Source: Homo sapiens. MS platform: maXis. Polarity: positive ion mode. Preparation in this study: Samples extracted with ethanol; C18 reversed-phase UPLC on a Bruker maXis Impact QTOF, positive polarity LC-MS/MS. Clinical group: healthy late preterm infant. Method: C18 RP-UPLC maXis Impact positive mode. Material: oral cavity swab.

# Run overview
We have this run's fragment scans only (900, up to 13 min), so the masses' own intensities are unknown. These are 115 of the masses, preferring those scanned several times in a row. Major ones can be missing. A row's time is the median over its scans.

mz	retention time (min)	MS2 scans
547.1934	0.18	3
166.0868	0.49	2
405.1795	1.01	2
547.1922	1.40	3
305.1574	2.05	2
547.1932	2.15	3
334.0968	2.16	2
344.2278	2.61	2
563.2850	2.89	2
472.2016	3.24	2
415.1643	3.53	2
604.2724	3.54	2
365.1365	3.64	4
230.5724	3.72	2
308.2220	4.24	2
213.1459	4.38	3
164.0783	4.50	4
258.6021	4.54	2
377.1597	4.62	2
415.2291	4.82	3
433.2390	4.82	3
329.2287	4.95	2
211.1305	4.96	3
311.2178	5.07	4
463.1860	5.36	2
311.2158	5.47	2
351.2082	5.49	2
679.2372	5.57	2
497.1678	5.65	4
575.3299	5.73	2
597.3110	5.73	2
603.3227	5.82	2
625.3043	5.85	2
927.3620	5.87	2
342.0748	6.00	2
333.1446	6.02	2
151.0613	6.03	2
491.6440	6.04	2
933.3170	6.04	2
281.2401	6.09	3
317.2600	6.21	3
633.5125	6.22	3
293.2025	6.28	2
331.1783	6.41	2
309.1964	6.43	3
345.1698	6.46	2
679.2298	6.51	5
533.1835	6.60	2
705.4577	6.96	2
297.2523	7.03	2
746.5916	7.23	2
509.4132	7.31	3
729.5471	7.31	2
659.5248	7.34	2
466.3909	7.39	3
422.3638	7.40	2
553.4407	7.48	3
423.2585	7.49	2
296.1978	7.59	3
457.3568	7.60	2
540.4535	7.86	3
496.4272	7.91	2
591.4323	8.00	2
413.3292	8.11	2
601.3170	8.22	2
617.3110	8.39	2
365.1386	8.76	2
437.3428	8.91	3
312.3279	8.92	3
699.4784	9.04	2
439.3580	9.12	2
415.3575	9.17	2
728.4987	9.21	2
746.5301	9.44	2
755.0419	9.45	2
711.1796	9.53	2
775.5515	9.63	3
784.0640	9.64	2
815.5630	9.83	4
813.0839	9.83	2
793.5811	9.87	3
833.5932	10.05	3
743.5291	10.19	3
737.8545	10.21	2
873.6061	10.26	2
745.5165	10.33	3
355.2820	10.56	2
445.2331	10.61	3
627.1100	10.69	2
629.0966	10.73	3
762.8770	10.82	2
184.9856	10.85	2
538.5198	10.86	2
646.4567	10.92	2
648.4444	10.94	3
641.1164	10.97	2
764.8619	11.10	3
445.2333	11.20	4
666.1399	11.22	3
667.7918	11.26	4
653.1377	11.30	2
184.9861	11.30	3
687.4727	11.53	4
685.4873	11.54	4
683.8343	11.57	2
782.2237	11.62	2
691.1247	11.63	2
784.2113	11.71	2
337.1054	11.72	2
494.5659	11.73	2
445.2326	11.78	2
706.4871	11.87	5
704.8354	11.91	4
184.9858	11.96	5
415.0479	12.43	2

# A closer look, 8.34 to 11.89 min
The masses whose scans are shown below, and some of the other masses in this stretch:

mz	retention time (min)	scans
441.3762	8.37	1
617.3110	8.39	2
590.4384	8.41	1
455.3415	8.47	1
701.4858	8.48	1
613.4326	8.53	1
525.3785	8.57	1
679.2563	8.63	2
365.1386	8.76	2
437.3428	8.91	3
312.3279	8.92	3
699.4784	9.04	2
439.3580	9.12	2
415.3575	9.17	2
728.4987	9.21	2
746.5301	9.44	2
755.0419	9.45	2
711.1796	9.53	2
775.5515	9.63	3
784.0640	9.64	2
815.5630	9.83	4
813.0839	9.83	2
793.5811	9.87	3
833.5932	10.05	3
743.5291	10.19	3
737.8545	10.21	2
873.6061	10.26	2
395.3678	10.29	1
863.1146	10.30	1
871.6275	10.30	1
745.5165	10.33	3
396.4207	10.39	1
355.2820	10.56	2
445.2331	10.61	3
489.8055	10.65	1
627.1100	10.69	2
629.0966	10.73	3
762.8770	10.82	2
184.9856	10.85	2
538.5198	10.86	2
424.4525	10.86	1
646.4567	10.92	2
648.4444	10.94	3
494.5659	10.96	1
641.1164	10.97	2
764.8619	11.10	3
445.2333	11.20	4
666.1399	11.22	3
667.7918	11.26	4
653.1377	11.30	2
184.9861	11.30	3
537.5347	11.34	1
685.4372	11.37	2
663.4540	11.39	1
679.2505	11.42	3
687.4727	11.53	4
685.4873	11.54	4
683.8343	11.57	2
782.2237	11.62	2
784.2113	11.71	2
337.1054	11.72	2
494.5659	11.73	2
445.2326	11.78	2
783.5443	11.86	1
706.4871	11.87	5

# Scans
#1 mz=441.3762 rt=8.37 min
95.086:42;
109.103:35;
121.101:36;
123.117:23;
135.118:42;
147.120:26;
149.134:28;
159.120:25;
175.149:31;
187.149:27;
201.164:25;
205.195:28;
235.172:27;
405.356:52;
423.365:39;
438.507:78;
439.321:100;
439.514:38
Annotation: The ion is C30H49O2+. This scan alone may not settle the call.
Peak formulas, by exact mass: 95.086 C7H11+; 109.103 C8H13+; 121.101 C9H13+; 123.117 C9H15+; 135.118 C10H15+; 149.134 C11H17+; 175.149 C13H19+; 187.149 C14H19+; 201.164 C15H21+; 205.195 C15H25+; 235.172 C15H23O2+; 405.356 C30H45+; 423.365 C30H47O+

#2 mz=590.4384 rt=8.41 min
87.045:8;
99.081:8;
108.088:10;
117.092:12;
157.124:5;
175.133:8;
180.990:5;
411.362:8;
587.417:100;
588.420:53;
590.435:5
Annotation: By mass alone: 157.124 C9H17O2+, 87.045 C4H7O2+.

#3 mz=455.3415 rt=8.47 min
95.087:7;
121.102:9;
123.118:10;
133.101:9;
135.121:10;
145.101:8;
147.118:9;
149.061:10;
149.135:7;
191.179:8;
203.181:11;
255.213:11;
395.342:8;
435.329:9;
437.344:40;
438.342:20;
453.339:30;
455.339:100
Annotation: By mass alone: 123.118 C9H15+, 95.087 C7H11+.

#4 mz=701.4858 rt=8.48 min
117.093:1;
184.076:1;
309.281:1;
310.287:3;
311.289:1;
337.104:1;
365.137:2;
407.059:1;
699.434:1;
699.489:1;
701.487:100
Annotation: Best ion formula, uncertain: C36H70NaO11+. This scan alone may not settle the call.

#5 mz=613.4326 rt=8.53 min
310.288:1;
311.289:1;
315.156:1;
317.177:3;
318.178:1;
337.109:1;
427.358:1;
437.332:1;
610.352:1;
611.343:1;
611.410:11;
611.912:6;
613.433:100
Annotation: Best ion formula, uncertain: C32H62NaO9+. This ion alone may not settle the call.

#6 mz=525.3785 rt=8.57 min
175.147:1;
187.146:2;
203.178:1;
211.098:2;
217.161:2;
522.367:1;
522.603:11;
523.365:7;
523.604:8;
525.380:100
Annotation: The ion is C28H54NaO7+. This scan alone may not settle the call.

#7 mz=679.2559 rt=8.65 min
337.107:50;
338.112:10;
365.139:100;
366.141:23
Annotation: Tentative formulas, best first: C33H43O15+, score 0.19; C40H39O10+, score 0.09; C31H44NaO15+, score 0.08.

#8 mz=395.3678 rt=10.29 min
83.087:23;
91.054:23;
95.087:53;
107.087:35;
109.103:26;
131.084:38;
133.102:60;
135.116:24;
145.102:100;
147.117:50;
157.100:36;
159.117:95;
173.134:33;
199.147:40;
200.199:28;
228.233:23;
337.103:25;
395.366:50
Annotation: Best ion formula, uncertain: C29H47+.
Structure candidates for C29H46 [M+H]+, most likely first: 10% CCC(C=CC(C)C1CCC2C3CC=C4C=CCCC4(C)C3CCC12C)C(C)C; 7% CCC(C=CC(C)C1CCC2C3CC=C4CC=CCC4(C)C3CCC12C)C(C)C; 6% CCC(C=CC(C)C1CCC2C3C=CC45CC4CCC5(C)C3CCC12C)C(C)C; 5% CC=C(CCC(C)C1CCC2C3CC=C4C=CCCC4(C)C3CCC12C)C(C)C; 72% something else
Peak formulas, by exact mass: 83.087 C6H11+; 91.054 C7H7+; 95.087 C7H11+; 107.087 C8H11+; 109.103 C8H13+; 131.084 C10H11+; 133.102 C10H13+; 135.116 C10H15+; 145.102 C11H13+; 147.117 C11H15+; 157.100 C12H13+; 159.117 C12H15+; 173.134 C13H17+; 199.147 C15H19+; 395.366 C29H47+ precursor

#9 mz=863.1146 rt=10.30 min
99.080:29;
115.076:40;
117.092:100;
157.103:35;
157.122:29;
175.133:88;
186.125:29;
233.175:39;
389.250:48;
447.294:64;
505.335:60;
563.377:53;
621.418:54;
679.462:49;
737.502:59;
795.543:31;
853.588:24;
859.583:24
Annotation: No annotation.

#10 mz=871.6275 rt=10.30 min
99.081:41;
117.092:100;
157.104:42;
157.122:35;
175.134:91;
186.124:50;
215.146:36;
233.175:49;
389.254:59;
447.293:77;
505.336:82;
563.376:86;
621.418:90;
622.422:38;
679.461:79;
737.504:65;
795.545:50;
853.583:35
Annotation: Not annotated.

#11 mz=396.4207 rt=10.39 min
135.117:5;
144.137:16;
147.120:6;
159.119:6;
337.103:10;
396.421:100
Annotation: The ion is C26H54NO+. This scan alone may not settle the call.

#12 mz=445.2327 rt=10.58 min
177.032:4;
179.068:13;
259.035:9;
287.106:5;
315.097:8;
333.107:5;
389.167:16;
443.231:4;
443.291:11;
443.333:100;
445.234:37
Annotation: Best ion formula, uncertain: C20H39NaO7P+. Much of the strong signal is not assigned to this ion.

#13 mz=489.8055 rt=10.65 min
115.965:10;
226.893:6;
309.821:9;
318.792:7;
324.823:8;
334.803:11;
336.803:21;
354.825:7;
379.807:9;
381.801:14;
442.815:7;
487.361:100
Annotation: Likely inorganic or metal-containing ion.

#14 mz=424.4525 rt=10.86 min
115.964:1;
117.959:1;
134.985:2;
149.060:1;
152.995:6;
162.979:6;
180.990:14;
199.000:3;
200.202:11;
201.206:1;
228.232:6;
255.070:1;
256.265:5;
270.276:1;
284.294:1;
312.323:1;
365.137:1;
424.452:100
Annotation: The ion is C28H58NO+. This scan alone may not settle the call.

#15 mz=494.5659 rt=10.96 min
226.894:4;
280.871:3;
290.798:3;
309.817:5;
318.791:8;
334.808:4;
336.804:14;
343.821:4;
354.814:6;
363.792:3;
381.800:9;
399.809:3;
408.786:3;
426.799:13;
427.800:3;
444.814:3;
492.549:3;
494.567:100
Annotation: Likely inorganic or metal-containing ion. This scan alone may not settle the call.

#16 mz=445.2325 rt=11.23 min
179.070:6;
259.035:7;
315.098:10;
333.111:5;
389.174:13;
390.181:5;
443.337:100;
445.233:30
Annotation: Best ion formula, uncertain: C20H39NaO7P+. Much of the strong signal is not assigned to this ion.

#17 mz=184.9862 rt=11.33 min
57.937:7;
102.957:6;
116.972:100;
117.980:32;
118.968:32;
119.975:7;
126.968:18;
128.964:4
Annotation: Likely inorganic or metal-containing ion.

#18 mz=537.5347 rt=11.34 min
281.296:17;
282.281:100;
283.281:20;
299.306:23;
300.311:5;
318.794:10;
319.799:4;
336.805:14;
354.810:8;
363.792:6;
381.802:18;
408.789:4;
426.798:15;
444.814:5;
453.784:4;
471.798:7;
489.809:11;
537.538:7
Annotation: [M+H]+ of C34H68N2O2; a weak lead is N-[2-(hexadecanoylamino)ethyl]hexadecanamide, CCCCCCCCCCCCCCCC(=O)NCCNC(=O)CCCCCCCCCCCCCCC or something close to it. Likely class: Fatty Acyls.
Peak formulas, by exact mass: 281.296 C18H37N2+; 282.281 C18H36NO+; 299.306 C18H39N2O+; 537.538 C34H69N2O2+ precursor

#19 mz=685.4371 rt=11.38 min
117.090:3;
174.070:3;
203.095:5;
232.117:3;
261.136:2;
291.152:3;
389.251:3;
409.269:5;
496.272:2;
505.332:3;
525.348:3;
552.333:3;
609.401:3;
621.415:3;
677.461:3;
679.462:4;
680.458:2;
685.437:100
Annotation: Best ion formula, uncertain: C42H63NaO4P+. This ion alone may not settle the call.

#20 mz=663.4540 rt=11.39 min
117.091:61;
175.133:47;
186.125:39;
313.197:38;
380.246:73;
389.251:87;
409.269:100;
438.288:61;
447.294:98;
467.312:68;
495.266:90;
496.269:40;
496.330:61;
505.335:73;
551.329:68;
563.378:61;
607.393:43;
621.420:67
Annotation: Likely Tris(2,4-di-tert-butylphenyl)phosphate, CC(C)(C)c1ccc(OP(=O)(Oc2ccc(C(C)(C)C)cc2C(C)(C)C)Oc2ccc(C(C)(C)C)cc2C(C)(C)C)c(C(C)(C)C)c1 or a close isomer (C42H63O4P, [M+H]+).
Structure candidates for C42H63O4P [M+H]+, most likely first: 47% Tris(2,4-di-tert-butylphenyl)phosphate, CC(C)(C)c1ccc(OP(=O)(Oc2ccc(C(C)(C)C)cc2C(C)(C)C)Oc2ccc(C(C)(C)C)cc2C(C)(C)C)c(C(C)(C)C)c1; 53% something else
Peak formulas, by exact mass: 495.266 C30H40O4P+; 551.329 C34H48O4P+; 607.393 C38H56O4P+

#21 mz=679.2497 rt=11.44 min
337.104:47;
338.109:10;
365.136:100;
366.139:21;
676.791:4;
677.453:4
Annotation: Tentative formulas, best first: C33H40N2NaO12+, score 0.10.

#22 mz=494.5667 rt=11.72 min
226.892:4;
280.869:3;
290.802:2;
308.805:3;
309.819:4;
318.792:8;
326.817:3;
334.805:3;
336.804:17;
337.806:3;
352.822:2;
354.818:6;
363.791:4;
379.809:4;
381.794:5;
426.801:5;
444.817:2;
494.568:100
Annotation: Likely inorganic or metal-containing ion. This scan alone may not settle the call.

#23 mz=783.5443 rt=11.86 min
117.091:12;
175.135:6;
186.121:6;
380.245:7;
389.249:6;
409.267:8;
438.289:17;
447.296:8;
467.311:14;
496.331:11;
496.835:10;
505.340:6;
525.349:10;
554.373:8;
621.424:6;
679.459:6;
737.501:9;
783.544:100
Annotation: Mass differences fit C2H6O to 737.501.

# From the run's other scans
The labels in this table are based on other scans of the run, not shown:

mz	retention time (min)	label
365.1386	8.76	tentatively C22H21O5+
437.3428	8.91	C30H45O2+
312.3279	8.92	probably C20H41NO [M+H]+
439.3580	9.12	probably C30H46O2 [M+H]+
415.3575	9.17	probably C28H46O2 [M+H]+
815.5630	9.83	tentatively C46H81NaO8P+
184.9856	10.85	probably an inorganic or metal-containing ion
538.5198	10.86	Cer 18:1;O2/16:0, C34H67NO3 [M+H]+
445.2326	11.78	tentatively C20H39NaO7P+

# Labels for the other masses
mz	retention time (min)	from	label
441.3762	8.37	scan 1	probably C30H49O2+
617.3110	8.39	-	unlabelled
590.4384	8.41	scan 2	unlabelled
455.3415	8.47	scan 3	unlabelled
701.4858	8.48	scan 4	tentatively C36H70NaO11+
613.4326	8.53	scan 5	tentatively C32H62NaO9+
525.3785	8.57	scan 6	probably C28H54NaO7+
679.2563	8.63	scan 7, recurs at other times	unlabelled (perhaps background, or a peak's tail)
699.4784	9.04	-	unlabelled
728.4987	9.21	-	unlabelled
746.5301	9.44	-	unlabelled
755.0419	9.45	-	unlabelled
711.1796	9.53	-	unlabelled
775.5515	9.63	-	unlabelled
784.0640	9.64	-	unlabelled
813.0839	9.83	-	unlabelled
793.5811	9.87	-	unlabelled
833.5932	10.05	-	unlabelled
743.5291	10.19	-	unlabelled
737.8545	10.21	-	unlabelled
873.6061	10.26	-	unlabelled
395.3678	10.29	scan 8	tentatively C29H47+
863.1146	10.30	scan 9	unlabelled
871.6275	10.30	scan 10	unlabelled
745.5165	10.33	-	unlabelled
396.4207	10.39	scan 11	probably C26H54NO+
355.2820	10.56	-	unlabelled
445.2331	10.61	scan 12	tentatively C20H39NaO7P+ (the spectrum may be mixed)
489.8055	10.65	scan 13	probably an inorganic or metal-containing ion
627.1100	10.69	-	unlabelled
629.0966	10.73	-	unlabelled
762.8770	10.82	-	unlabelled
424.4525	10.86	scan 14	probably C28H58NO+
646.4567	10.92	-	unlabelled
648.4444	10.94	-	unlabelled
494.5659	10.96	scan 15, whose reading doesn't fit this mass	unlabelled
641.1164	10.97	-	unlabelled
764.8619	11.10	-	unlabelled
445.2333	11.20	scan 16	tentatively C20H39NaO7P+ (the spectrum may be mixed)
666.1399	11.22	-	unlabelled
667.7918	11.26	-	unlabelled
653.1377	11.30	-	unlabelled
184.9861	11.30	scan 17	probably an inorganic or metal-containing ion
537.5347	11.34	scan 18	tentatively N-[2-(hexadecanoylamino)ethyl]hexadecanamide or an isomer, C34H68N2O2 [M+H]+, usually a lab contaminant
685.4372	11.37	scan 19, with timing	probably [M+Na]+ of the molecule that gives 663.4540 (likely Tris(2,4-di-tert-butylphenyl)phosphate or an isomer), usually a lab contaminant
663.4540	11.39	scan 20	likely Tris(2,4-di-tert-butylphenyl)phosphate or an isomer, C42H63O4P [M+H]+, usually a lab contaminant
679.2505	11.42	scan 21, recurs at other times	unlabelled (perhaps background, or a peak's tail)
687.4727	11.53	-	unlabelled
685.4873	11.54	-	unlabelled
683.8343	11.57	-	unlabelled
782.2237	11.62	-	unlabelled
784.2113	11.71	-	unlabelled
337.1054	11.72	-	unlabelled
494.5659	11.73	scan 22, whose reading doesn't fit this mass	unlabelled
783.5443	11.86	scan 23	unlabelled
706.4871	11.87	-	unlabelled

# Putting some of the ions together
- At 11.39 min, 2 masses probably come from one molecule, likely Tris(2,4-di-tert-butylphenyl)phosphate or an isomer (C42H63O4P), usually a lab contaminant: 663.4540 [M+H]+ and 685.4372 [M+Na]+.